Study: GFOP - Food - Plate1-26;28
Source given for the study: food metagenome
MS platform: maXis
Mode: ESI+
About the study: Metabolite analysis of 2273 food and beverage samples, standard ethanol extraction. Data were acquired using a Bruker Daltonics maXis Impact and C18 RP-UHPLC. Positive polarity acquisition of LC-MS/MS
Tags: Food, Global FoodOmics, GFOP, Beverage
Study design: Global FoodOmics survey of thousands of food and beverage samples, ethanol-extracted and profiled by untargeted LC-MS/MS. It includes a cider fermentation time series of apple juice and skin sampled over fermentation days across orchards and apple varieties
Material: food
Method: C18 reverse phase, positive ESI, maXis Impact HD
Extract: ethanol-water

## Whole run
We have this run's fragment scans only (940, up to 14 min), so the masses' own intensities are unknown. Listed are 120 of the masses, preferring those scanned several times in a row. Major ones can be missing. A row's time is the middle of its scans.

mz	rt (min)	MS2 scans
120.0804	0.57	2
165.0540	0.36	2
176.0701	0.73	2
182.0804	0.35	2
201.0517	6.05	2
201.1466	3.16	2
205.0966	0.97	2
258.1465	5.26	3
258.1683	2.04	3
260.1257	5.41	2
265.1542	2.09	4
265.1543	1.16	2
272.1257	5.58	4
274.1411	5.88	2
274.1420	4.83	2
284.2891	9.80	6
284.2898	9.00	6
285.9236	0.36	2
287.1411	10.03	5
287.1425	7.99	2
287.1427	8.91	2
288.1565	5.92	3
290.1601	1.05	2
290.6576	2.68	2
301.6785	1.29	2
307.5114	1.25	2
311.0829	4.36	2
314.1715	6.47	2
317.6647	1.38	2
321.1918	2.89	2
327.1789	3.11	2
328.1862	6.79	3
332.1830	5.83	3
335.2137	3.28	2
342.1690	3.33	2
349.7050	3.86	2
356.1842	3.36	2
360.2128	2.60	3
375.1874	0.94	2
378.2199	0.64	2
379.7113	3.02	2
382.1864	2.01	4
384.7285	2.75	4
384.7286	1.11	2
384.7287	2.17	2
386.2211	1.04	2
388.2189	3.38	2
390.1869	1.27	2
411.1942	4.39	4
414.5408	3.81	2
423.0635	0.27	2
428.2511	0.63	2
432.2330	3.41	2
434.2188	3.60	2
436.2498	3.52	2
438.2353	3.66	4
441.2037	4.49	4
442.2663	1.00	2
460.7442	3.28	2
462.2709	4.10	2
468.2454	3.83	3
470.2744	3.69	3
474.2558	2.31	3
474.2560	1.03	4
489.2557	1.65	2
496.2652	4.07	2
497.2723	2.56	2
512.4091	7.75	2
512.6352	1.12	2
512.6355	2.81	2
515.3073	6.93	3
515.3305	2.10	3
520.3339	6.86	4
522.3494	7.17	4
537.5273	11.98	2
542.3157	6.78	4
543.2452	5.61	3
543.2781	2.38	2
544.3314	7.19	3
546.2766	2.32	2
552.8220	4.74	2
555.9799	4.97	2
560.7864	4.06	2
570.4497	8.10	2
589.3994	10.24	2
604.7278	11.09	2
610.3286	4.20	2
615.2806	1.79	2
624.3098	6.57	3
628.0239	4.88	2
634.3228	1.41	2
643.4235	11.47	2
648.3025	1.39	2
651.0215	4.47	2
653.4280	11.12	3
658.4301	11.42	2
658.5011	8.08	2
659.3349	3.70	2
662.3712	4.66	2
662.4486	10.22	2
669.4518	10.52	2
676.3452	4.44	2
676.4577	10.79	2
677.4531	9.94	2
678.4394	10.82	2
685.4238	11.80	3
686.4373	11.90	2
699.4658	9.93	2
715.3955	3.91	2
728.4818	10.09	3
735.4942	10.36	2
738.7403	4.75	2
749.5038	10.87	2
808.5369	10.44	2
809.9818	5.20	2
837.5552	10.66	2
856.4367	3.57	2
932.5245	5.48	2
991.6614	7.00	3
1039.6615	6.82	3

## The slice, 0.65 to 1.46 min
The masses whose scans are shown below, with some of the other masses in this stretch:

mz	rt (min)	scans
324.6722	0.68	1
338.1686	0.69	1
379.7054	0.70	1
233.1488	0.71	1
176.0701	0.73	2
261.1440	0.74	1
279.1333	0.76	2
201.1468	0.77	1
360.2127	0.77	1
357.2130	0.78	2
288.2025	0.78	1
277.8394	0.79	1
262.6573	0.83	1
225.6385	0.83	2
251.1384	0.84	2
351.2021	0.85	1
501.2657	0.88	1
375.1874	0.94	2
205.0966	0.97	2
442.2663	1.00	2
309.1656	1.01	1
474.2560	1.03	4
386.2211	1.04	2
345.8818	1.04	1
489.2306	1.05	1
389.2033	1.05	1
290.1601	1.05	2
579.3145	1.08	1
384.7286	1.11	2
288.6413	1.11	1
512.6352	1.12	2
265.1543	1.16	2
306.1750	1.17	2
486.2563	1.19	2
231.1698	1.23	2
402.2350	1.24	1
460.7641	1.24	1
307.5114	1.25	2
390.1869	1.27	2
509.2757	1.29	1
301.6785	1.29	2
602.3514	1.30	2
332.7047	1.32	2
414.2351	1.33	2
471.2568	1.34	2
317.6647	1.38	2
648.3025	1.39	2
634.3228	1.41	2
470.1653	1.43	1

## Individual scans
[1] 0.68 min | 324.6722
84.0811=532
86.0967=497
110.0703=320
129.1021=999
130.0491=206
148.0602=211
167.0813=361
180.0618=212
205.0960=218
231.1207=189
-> Low-mass fragments fit 86.0967 C5H12N+, 84.0811 C5H10N+. Often a marker: 84.0811 (lysine or pipecolate immonium); isomers are possible.

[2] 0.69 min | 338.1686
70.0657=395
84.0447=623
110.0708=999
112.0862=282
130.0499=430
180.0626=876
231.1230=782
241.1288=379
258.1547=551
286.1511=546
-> Ion formula probably C16H24N3O5+. The call may need more than this one scan. (p = 0.66).
Annotated peaks:
m/z 70.0657 C4H8N+
m/z 84.0447 C4H6NO+
m/z 110.0708 C5H8N3+
m/z 112.0862 C5H10N3+
m/z 130.0499 C5H8NO3+
m/z 231.1230 C11H19O5+

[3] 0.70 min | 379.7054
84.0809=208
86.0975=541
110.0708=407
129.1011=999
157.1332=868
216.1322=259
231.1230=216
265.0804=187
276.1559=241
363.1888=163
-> Low-mass fragments fit 86.0975 C5H12N+, 84.0809 C5H10N+. Often a marker: 86.0975 (leucine or isoleucine immonium), 84.0809 (lysine or pipecolate immonium); isomers are possible.

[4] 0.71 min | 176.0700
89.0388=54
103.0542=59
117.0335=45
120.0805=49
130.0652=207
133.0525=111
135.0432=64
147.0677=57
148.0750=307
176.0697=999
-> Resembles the [M+H]+ spectrum of 1,7-dimethyl-1H-indole-3-carbaldehyde (Cc1cccc2c(C=O)cn(C)c12, m/z 174.0913); the precursor differs by +O -CH2. That gives C10H9NO2 ([M+H]+). Treat the relationship as a lead only.
Annotated peaks:
m/z 89.0388 C7H5+ (loss of C3H5NO2)
m/z 103.0542 C8H7+ (loss of C2H3NO2)
m/z 117.0335 C8H5O+ (loss of C2H5NO)
m/z 130.0652 C9H8N+ (loss of CH2O2)
m/z 148.0750 C9H10NO+ (loss of CO)
m/z 176.0697 C10H10NO2+ (precursor)

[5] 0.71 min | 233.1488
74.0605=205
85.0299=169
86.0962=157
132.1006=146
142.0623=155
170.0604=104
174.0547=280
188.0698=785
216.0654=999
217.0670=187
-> Ion formula C10H21N2O4+; adduct and structure open. A better scan would help confirm this. Much of the strong signal is not assigned to this ion.

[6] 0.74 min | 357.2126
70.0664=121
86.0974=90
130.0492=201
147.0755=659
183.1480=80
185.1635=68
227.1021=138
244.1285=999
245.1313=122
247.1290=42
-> [M+H]+ of C16H28N4O5; a weak lead is Ile-Pro-Gln, CCC(C)C(N)C(=O)N1CCCC1C(=O)NC(CCC(N)=O)C(=O)O or something close to it. (p = 0.53).
Candidates for C16H28N4O5 [M+H]+, with the chance of each:
Ile-Pro-Gln, CCC(C)C(N)C(=O)N1CCCC1C(=O)NC(CCC(N)=O)C(=O)O, p=38%
Leu-Pro-Gln, CC(C)CC(N)C(=O)N1CCCC1C(=O)NC(CCC(N)=O)C(=O)O, p=20%
something else, p=42%
Annotated peaks:
m/z 86.0974 C5H12N+
m/z 130.0492 C5H8NO3+
m/z 147.0755 C5H11N2O3+
m/z 183.1480 C10H19N2O+
m/z 185.1635 C10H21N2O+
m/z 227.1021 C10H15N2O4+
m/z 244.1285 C10H18N3O4+
m/z 247.1290 C10H19N2O5+

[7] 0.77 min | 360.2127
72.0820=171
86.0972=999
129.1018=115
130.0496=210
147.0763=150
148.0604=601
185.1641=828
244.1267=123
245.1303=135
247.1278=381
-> Likely formula C16H29N3O6 ([M+H]+, ion C16H30N3O6+). (p = 0.95).
Candidates for C16H29N3O6 [M+H]+, with the chance of each:
Leu-Val-Glu, CC(C)CC(N)C(=O)NC(C(=O)NC(CCC(=O)O)C(=O)O)C(C)C, p=18%
Ile-Val-Glu, CCC(C)C(N)C(=O)NC(C(=O)NC(CCC(=O)O)C(=O)O)C(C)C, p=9%
Val-Leu-Glu, CC(C)CC(NC(=O)C(N)C(C)C)C(=O)NC(CCC(=O)O)C(=O)O, p=4%
something else, p=69%
Annotated peaks:
m/z 72.0820 C4H10N+
m/z 86.0972 C5H12N+
m/z 129.1018 C6H13N2O+
m/z 130.0496 C5H8NO3+
m/z 147.0763 C5H11N2O3+
m/z 148.0604 C5H10NO4+
m/z 185.1641 C10H21N2O+
m/z 244.1267 C10H18N3O4+
m/z 247.1278 C10H19N2O5+

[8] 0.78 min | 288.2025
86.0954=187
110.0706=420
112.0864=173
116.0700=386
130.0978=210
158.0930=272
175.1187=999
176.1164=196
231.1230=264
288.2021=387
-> [M+H]+ of C12H25N5O3. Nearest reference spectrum isoleucylarginine, CCC(C)C(N)C(=O)NC(CCCN=C(N)N)C(=O)O; the fit is partial, so an isomer is as likely.
Annotated peaks:
m/z 86.0954 C5H12N+
m/z 110.0706 C5H8N3+
m/z 112.0864 C5H10N3+
m/z 116.0700 C5H10NO2+
m/z 130.0978 C5H12N3O+
m/z 175.1187 C6H15N4O2+
m/z 288.2021 C12H26N5O3+ (precursor)

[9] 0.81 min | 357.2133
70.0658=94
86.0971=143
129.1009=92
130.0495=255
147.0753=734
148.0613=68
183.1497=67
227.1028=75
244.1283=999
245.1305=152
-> [M+H]+ of C16H28N4O5; a weak lead is Ile-Pro-Gln, CCC(C)C(N)C(=O)N1CCCC1C(=O)NC(CCC(N)=O)C(=O)O or something close to it. (p = 0.53).
Candidates for C16H28N4O5 [M+H]+, with the chance of each:
Ile-Pro-Gln, CCC(C)C(N)C(=O)N1CCCC1C(=O)NC(CCC(N)=O)C(=O)O, p=38%
Leu-Pro-Gln, CC(C)CC(N)C(=O)N1CCCC1C(=O)NC(CCC(N)=O)C(=O)O, p=20%
something else, p=42%
Annotated peaks:
m/z 70.0658 C4H8N+
m/z 86.0971 C5H12N+
m/z 129.1009 C6H13N2O+
m/z 130.0495 C5H8NO3+
m/z 147.0753 C5H11N2O3+
m/z 148.0613 C5H10NO4+
m/z 183.1497 C10H19N2O+
m/z 227.1028 C10H15N2O4+
m/z 244.1283 C10H18N3O4+

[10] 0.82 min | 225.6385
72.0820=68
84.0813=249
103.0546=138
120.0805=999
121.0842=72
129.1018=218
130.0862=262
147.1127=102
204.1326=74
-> No confident match or formula.

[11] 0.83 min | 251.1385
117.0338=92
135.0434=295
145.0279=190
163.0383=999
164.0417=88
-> [M+H]+ of C13H18N2O3, probably Caffeoyl putrescin, NCCCCNC(=O)C=Cc1ccc(O)c(O)c1. (p = 0.88).
Candidates for C13H18N2O3 [M+H]+, with the chance of each:
Caffeoyl putrescin, NCCCCNC(=O)C=Cc1ccc(O)c(O)c1, p=88%
something else, p=12%
Annotated peaks:
m/z 117.0338 C8H5O+
m/z 135.0434 C8H7O2+ (piece *C=Cc1ccc(O)c(O)c1)
m/z 163.0383 C9H7O3+ caffeoyl acylium

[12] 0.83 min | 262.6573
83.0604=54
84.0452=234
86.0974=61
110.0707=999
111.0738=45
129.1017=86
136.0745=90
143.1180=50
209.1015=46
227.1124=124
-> No confident match or formula.

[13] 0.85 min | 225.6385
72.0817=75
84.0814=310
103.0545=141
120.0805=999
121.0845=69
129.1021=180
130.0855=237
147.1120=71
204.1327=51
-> Not annotated.

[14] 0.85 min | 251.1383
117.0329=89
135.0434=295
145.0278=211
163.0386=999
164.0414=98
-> [M+H]+ of C13H18N2O3, probably Caffeoyl putrescin, NCCCCNC(=O)C=Cc1ccc(O)c(O)c1. (p = 0.88).
Candidates for C13H18N2O3 [M+H]+, with the chance of each:
Caffeoyl putrescin, NCCCCNC(=O)C=Cc1ccc(O)c(O)c1, p=88%
something else, p=12%
Annotated peaks:
m/z 117.0329 C8H5O+
m/z 135.0434 C8H7O2+ (piece *C=Cc1ccc(O)c(O)c1)
m/z 163.0386 C9H7O3+ caffeoyl acylium

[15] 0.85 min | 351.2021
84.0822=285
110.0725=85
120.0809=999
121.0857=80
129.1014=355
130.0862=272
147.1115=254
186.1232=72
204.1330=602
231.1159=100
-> Likely phenylalanylglycyllysine, NCCCCC(NC(=O)CNC(=O)C(N)Cc1ccccc1)C(=O)O or a close isomer (C17H26N4O4, [M+H]+). (p = 0.74).
Annotated peaks:
m/z 120.0809 C8H10N+
m/z 129.1014 C6H13N2O+
m/z 130.0862 C6H12NO2+
m/z 147.1115 C6H15N2O2+
m/z 186.1232 C8H16N3O2+
m/z 204.1330 C8H18N3O3+

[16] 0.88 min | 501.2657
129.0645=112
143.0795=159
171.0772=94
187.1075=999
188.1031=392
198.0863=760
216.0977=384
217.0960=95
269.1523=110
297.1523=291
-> Ion formula probably C21H37N6O8+. (p = 0.55).
Annotated peaks:
m/z 129.0645 C5H9N2O2+
m/z 171.0772 C7H11N2O3+
m/z 187.1075 C8H15N2O3+
m/z 188.1031 C7H14N3O3+
m/z 198.0863 C8H12N3O3+
m/z 216.0977 C8H14N3O4+
m/z 217.0960 C12H13N2O2+

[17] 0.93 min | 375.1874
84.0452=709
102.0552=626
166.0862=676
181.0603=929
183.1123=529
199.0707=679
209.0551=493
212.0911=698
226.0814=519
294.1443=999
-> [M+H]+ of C15H26N4O7; a weak lead is Glu-Asn-Leu, CC(C)CC(NC(=O)C(CC(N)=O)NC(=O)C(N)CCC(=O)O)C(=O)O or something close to it. (p = 0.51).
Candidates for C15H26N4O7 [M+H]+, with the chance of each:
Glu-Asn-Leu, CC(C)CC(NC(=O)C(CC(N)=O)NC(=O)C(N)CCC(=O)O)C(=O)O, p=21%
Glu-Asn-Ile, CCC(C)C(NC(=O)C(CC(N)=O)NC(=O)C(N)CCC(=O)O)C(=O)O, p=7%
something else, p=72%
Annotated peaks:
m/z 84.0452 C4H6NO+
m/z 102.0552 C4H8NO2+
m/z 166.0862 C9H12NO2+
m/z 181.0603 C8H9N2O3+
m/z 183.1123 C9H15N2O2+
m/z 199.0707 C8H11N2O4+
m/z 212.0911 C10H14NO4+
m/z 226.0814 C9H12N3O4+
m/z 294.1443 C14H20N3O4+

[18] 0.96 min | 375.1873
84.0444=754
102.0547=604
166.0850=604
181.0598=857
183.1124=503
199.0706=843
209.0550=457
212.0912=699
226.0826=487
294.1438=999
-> [M+H]+ of C15H26N4O7; a weak lead is Glu-Asn-Leu, CC(C)CC(NC(=O)C(CC(N)=O)NC(=O)C(N)CCC(=O)O)C(=O)O or something close to it. (p = 0.51).
Candidates for C15H26N4O7 [M+H]+, with the chance of each:
Glu-Asn-Leu, CC(C)CC(NC(=O)C(CC(N)=O)NC(=O)C(N)CCC(=O)O)C(=O)O, p=21%
Glu-Asn-Ile, CCC(C)C(NC(=O)C(CC(N)=O)NC(=O)C(N)CCC(=O)O)C(=O)O, p=7%
something else, p=72%
Annotated peaks:
m/z 84.0444 C4H6NO+
m/z 102.0547 C4H8NO2+
m/z 166.0850 C9H12NO2+
m/z 181.0598 C8H9N2O3+
m/z 183.1124 C9H15N2O2+
m/z 199.0706 C8H11N2O4+
m/z 212.0912 C10H14NO4+
m/z 294.1438 C14H20N3O4+

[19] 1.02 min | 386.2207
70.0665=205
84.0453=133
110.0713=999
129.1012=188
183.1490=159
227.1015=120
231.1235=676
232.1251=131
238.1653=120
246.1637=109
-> Low-mass fragments fit 84.0453 C4H6NO+.

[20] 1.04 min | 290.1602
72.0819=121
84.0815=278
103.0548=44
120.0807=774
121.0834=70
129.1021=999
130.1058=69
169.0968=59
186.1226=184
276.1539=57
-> Low-mass fragments fit 120.0807 C8H10N+, 84.0815 C5H10N+, 72.0819 C4H10N+. Often a marker: 120.0807 (phenylalanine immonium), 84.0815 (lysine or pipecolate immonium); isomers are possible.

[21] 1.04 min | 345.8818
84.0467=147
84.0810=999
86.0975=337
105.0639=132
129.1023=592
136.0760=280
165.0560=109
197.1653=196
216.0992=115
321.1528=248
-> Low-mass fragments fit 86.0975 C5H12N+, 84.0810 C5H10N+. Often a marker: 86.0975 (leucine or isoleucine immonium), 84.0810 (lysine or pipecolate immonium); isomers are possible.

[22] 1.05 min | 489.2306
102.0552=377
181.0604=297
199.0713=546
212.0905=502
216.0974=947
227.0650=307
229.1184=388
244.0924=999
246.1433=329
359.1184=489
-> [M+H]+ of C19H32N6O9; a weak lead is CCC(C)C(NC(=O)C(CC(N)=O)NC(=O)C(CCC(=O)O)NC(=O)C(N)CC(N)=O)C(=O)O or something close to it. (p = 0.52).
Candidates for C19H32N6O9 [M+H]+, with the chance of each:
CCC(C)C(NC(=O)C(CC(N)=O)NC(=O)C(CCC(=O)O)NC(=O)C(N)CC(N)=O)C(=O)O, p=25%
CC(C)CC(NC(=O)C(CC(N)=O)NC(=O)C(CCC(=O)O)NC(=O)C(N)CC(N)=O)C(=O)O (in silico), p=8%
something else, p=67%
Annotated peaks:
m/z 102.0552 C4H8NO2+
m/z 181.0604 C8H9N2O3+
m/z 216.0974 C8H14N3O4+
m/z 244.0924 C9H14N3O5+
m/z 246.1433 C10H20N3O4+
m/z 359.1184 C13H19N4O8+

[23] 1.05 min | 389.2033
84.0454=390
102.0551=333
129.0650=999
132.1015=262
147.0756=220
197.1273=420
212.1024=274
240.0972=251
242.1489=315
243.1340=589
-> [M+H]+ of C16H28N4O7; a weak lead is Glu-Gln-Leu, CC(C)CC(NC(=O)C(CCC(N)=O)NC(=O)C(N)CCC(=O)O)C(=O)O or something close to it. (p = 0.51).
Candidates for C16H28N4O7 [M+H]+, with the chance of each:
Glu-Gln-Leu, CC(C)CC(NC(=O)C(CCC(N)=O)NC(=O)C(N)CCC(=O)O)C(=O)O, p=24%
Glu-Gln-Ile, CCC(C)C(NC(=O)C(CCC(N)=O)NC(=O)C(N)CCC(=O)O)C(=O)O, p=6%
Gln-Glu-Leu, CC(C)CC(NC(=O)C(CCC(=O)O)NC(=O)C(N)CCC(N)=O)C(=O)O, p=3%
something else, p=67%
Annotated peaks:
m/z 84.0454 C4H6NO+
m/z 102.0551 C4H8NO2+
m/z 129.0650 C5H9N2O2+
m/z 132.1015 C6H14NO2+
m/z 147.0756 C5H11N2O3+
m/z 197.1273 C10H17N2O2+
m/z 212.1024 C9H14N3O3+
m/z 240.0972 C10H14N3O4+
m/z 242.1489 C11H20N3O3+
m/z 243.1340 C11H19N2O4+

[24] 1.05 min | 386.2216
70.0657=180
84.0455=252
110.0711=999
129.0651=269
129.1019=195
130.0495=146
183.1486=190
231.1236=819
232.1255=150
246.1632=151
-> Low-mass fragments fit 130.0495 C5H8NO3+, 84.0455 C4H6NO+, 70.0657 C4H8N+. Often a marker: 84.0455 (glutamate or glutamine fragment), 70.0657 (proline immonium); isomers are possible.

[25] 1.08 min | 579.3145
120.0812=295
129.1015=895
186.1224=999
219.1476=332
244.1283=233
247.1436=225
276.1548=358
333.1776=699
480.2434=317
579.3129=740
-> Likely formula C27H42N6O8 ([M+H]+, ion C27H43N6O8+). (p = 0.94).
Candidates for C27H42N6O8 [M+H]+, with the chance of each:
CC(C)C(N)C(=O)NC(Cc1ccccc1)C(=O)NCC(=O)NC(CCCCN)C(=O)NC(CCC(=O)O)C(=O)O (in silico), p=12%
something else, p=88%
Annotated peaks:
m/z 120.0812 C8H10N+
m/z 129.1015 C6H13N2O+
m/z 186.1224 C8H16N3O2+
m/z 219.1476 C13H19N2O+
m/z 244.1283 C10H18N3O4+
m/z 247.1436 C14H19N2O2+
m/z 276.1548 C11H22N3O5+
m/z 480.2434 C22H34N5O7+ (loss of C5H9NO)
m/z 579.3129 C27H43N6O8+ (precursor)

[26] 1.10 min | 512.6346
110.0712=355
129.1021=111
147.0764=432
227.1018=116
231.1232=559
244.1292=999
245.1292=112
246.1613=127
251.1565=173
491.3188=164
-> No confident match or formula.

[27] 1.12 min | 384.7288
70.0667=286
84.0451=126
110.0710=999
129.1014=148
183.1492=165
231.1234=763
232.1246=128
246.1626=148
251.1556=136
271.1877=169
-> Low-mass fragments fit 84.0451 C4H6NO+.

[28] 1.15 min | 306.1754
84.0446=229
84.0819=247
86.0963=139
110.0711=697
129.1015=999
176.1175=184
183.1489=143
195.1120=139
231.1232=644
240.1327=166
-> Low-mass fragments fit 86.0963 C5H12N+, 84.0819 C5H10N+, 84.0446 C4H6NO+. Often a marker: 84.0819 (lysine or pipecolate immonium), 84.0446 (glutamate or glutamine fragment); isomers are possible.

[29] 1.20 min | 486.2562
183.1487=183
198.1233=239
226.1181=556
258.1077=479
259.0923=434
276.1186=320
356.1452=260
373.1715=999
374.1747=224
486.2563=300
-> Likely formula C21H35N5O8 ([M+H]+, ion C21H36N5O8+). (p = 1.00).
Candidates for C21H35N5O8 [M+H]+, with the chance of each:
CCC(C)C(N)C(=O)N1CCCC1C(=O)NC(CCC(N)=O)C(=O)NC(CCC(=O)O)C(=O)O (in silico), p=11%
CC(C)CC(N)C(=O)N1CCCC1C(=O)NC(CCC(N)=O)C(=O)NC(CCC(=O)O)C(=O)O (in silico), p=6%
something else, p=83%
Annotated peaks:
m/z 183.1487 C10H19N2O+
m/z 198.1233 C9H16N3O2+
m/z 226.1181 C10H16N3O3+
m/z 258.1077 C10H16N3O5+
m/z 259.0923 C10H15N2O6+
m/z 276.1186 C10H18N3O6+
m/z 486.2563 C21H36N5O8+ (precursor)

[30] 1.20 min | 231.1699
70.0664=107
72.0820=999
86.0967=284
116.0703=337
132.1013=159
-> Likely formula C11H22N2O3 ([M+H]+, ion C11H23N2O3+).

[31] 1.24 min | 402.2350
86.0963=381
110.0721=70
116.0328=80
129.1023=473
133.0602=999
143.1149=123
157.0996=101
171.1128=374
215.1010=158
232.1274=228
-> Likely formula C17H31N5O6 ([M+H]+, ion C17H32N5O6+). (p = 1.00).
Candidates for C17H31N5O6 [M+H]+, with the chance of each:
CC(C)CC(N)C(=O)NCC(=O)NC(C(=O)NC(CC(N)=O)C(=O)O)C(C)C (in silico), p=7%
CCC(C)C(N)C(=O)NCC(=O)NC(C(=O)NC(CC(N)=O)C(=O)O)C(C)C (in silico), p=6%
something else, p=87%
Annotated peaks:
m/z 86.0963 C5H12N+
m/z 116.0328 C4H6NO3+
m/z 129.1023 C6H13N2O+
m/z 133.0602 C4H9N2O3+
m/z 157.0996 C12H13+
m/z 171.1128 C8H15N2O2+
m/z 215.1010 C9H15N2O4+
m/z 232.1274 C9H18N3O4+

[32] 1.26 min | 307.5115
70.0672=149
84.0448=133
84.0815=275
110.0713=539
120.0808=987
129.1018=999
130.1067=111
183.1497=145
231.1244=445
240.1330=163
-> Low-mass fragments fit 84.0815 C5H10N+, 84.0448 C4H6NO+. Often a marker: 84.0815 (lysine or pipecolate immonium); isomers are possible.

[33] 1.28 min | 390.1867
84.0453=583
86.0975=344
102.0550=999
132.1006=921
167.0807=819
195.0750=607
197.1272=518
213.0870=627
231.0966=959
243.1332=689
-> [M+H]+ of C16H27N3O8; a weak lead is Glu-Glu-Ile, CCC(C)C(NC(=O)C(CCC(=O)O)NC(=O)C(N)CCC(=O)O)C(=O)O or something close to it. (p = 0.52).
Annotated peaks:
m/z 84.0453 C4H6NO+
m/z 86.0975 C5H12N+
m/z 102.0550 C4H8NO2+
m/z 132.1006 C6H14NO2+
m/z 167.0807 C8H11N2O2+
m/z 195.0750 C9H11N2O3+
m/z 197.1272 C10H17N2O2+
m/z 213.0870 C9H13N2O4+
m/z 231.0966 C9H15N2O5+
m/z 243.1332 C11H19N2O4+

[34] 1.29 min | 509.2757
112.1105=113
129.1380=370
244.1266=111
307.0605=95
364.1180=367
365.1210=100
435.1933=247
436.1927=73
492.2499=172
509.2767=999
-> Likely formula C28H36N4O5 ([M+H]+, ion C28H37N4O5+). (p = 0.93).
Annotated peaks:
m/z 112.1105 C7H14N+
m/z 129.1380 C7H17N2+
m/z 244.1266 C10H18N3O4+
m/z 307.0605 C18H11O5+
m/z 364.1180 C21H18NO5+
m/z 435.1933 C25H27N2O5+ (loss of C3H10N2)
m/z 492.2499 C28H34N3O5+ (loss of NH3)
m/z 509.2767 C28H37N4O5+ (precursor)

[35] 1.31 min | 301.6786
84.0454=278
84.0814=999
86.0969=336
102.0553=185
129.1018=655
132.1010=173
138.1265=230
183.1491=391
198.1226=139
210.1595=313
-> Low-mass fragments fit 86.0969 C5H12N+, 84.0814 C5H10N+, 84.0454 C4H6NO+. Often a marker: 86.0969 (leucine or isoleucine immonium), 84.0814 (lysine or pipecolate immonium), 84.0454 (glutamate or glutamine fragment); isomers are possible.

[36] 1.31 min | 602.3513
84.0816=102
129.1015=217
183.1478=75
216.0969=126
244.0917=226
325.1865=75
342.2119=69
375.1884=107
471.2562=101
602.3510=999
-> Likely formula C26H47N7O9 ([M+H]+, ion C26H48N7O9+). (p = 0.99). Likely class: Carboxylic acids and derivatives.
Candidates for C26H47N7O9 [M+H]+, with the chance of each:
CC(C)CC(NC(=O)C(CCC(=O)O)NC(=O)C(CC(N)=O)NC(=O)C(NC(=O)C(N)CCCCN)C(C)C)C(=O)O (in silico), p=9%
CCC(C)C(NC(=O)C(CCC(=O)O)NC(=O)C(CC(N)=O)NC(=O)C(NC(=O)C(N)CCCCN)C(C)C)C(=O)O (in silico), p=4%
something else, p=87%
Annotated peaks:
m/z 84.0816 C5H10N+
m/z 129.1015 C6H13N2O+
m/z 183.1478 C10H19N2O+
m/z 375.1884 C15H27N4O7+
m/z 602.3510 C26H48N7O9+ (precursor)

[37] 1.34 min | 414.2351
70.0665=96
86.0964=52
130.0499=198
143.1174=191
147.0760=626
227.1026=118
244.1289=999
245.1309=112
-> Likely formula C18H31N5O6 ([M+H]+, ion C18H32N5O6+). (p = 1.00).
Candidates for C18H31N5O6 [M+H]+, with the chance of each:
CCC(C)C(NC(=O)CN)C(=O)N1CCCC1C(=O)NC(CCC(N)=O)C(=O)O (in silico), p=11%
CC(C)CC(NC(=O)CN)C(=O)N1CCCC1C(=O)NC(CCC(N)=O)C(=O)O (in silico), p=5%
something else, p=84%
Annotated peaks:
m/z 86.0964 C5H12N+
m/z 130.0499 C5H8NO3+
m/z 143.1174 C7H15N2O+
m/z 147.0760 C5H11N2O3+
m/z 227.1026 C10H15N2O4+
m/z 244.1289 C10H18N3O4+

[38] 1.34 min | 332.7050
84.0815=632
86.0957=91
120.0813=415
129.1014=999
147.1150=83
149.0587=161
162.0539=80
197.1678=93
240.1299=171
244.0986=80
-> Low-mass fragments fit 120.0813 C8H10N+, 86.0957 C5H12N+, 84.0815 C5H10N+. Often a marker: 120.0813 (phenylalanine immonium), 84.0815 (lysine or pipecolate immonium); isomers are possible.

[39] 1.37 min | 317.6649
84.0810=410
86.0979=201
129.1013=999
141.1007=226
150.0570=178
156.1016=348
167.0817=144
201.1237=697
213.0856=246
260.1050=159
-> Low-mass fragments fit 84.0810 C5H10N+. Often a marker: 84.0810 (lysine or pipecolate immonium); isomers are possible.

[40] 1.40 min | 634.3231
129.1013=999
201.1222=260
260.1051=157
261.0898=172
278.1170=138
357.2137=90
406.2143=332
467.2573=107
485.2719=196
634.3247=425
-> Likely formula C26H47N7O9S ([M+H]+, ion C26H48N7O9S+). (p = 0.92).
Annotated peaks:
m/z 129.1013 C6H13N2O+
m/z 201.1222 C9H17N2O3+
m/z 634.3247 C26H48N7O9S+ (precursor)

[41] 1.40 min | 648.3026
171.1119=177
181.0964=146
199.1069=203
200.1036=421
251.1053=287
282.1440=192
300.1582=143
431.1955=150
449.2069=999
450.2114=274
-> Likely formula C26H45N7O10S ([M+H]+, ion C26H46N7O10S+). (p = 0.87).
Candidates for C26H45N7O10S [M+H]+, with the chance of each:
CSCCC(NC(=O)C(NC(=O)C(NC(=O)C1CCCN1C(=O)C(CCC(N)=O)NC(=O)C(C)N)C(C)O)C(C)O)C(=O)O (in silico), p=12%
something else, p=88%
Annotated peaks:
m/z 171.1119 C8H15N2O2+
m/z 181.0964 C9H13N2O2+
m/z 199.1069 C9H15N2O3+

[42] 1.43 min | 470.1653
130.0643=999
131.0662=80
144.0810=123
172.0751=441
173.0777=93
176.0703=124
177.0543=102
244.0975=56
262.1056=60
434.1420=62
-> Likely formula C21H27NO11 ([M+H]+, ion C21H28NO11+). (p = 0.99).
Candidates for C21H27NO11 [M+H]+, with the chance of each:
O=C(Cc1cn(C2OC(CO)C(O)C2O)c2ccccc12)OCC1OC(O)C(O)C(O)C1O (in silico), p=9%
O=C(O)Cc1cn(C2OCC(O)C(O)C2OC2OC(CO)C(O)C(O)C2O)c2ccccc12, p=4%
O=C(Cc1cn(C2OC(CO)C(O)C2O)c2ccccc12)OC1OC(CO)C(O)C(O)C1O (in silico), p=3%
something else, p=84%
Annotated peaks:
m/z 130.0643 C9H8N+
m/z 144.0810 C10H10N+
m/z 172.0751 C11H10NO+
m/z 176.0703 C10H10NO2+
m/z 177.0543 C10H9O3+
m/z 244.0975 C14H14NO3+
m/z 262.1056 C14H16NO4+
m/z 434.1420 C21H24NO9+ (loss of 2 H2O)

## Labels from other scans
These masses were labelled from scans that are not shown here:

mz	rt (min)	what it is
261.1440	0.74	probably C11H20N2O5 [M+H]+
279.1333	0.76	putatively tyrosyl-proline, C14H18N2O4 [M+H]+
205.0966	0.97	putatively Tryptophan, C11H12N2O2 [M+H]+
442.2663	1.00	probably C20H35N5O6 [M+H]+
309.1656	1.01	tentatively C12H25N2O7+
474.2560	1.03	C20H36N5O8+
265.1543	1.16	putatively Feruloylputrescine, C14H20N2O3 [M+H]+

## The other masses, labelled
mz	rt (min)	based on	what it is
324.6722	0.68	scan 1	unknown
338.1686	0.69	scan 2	tentatively C16H24N3O5+
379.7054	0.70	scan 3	unknown
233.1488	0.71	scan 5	probably C10H21N2O4+ (the spectrum may be mixed)
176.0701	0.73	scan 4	probably C10H9NO2 [M+H]+
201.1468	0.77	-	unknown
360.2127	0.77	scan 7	probably C16H29N3O6 [M+H]+
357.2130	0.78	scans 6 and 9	tentatively Ile-Pro-Gln or an isomer, C16H28N4O5 [M+H]+
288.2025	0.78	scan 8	tentatively isoleucylarginine or an isomer, C12H25N5O3 [M+H]+
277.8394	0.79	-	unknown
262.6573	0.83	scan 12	unknown
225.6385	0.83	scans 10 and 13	unknown
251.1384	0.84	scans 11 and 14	likely Caffeoyl putrescin, C13H18N2O3 [M+H]+
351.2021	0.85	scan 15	likely phenylalanylglycyllysine or an isomer, C17H26N4O4 [M+H]+
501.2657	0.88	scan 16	tentatively C21H37N6O8+
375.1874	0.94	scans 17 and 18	tentatively Glu-Asn-Leu or an isomer, C15H26N4O7 [M+H]+
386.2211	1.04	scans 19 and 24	unknown
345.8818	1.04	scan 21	unknown
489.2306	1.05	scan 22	tentatively CCC(C)C(NC(=O)C(CC(N)=O)NC(=O)C(CCC(=O)O)NC(=O)C(N)CC(N)=O)C(=O)O or an isomer, C19H32N6O9 [M+H]+
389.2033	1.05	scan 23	tentatively Glu-Gln-Leu or an isomer, C16H28N4O7 [M+H]+
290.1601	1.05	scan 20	unknown
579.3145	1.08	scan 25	probably C27H42N6O8 [M+H]+
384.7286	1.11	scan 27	unknown
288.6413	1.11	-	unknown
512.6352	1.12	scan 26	unknown
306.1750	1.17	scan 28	unknown
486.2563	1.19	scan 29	probably C21H35N5O8 [M+H]+
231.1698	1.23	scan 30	probably C11H22N2O3 [M+H]+
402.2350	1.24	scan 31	probably C17H31N5O6 [M+H]+
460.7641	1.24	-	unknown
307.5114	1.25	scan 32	unknown
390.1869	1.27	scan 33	tentatively Glu-Glu-Ile or an isomer, C16H27N3O8 [M+H]+
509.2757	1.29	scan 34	probably C28H36N4O5 [M+H]+
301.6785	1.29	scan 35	unknown
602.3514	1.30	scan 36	probably C26H47N7O9 [M+H]+
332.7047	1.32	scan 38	unknown
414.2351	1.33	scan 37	probably C18H31N5O6 [M+H]+
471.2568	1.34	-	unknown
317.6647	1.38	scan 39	unknown
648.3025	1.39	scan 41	probably C26H45N7O10S [M+H]+
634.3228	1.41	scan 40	probably C26H47N7O9S [M+H]+
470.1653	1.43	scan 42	probably C21H27NO11 [M+H]+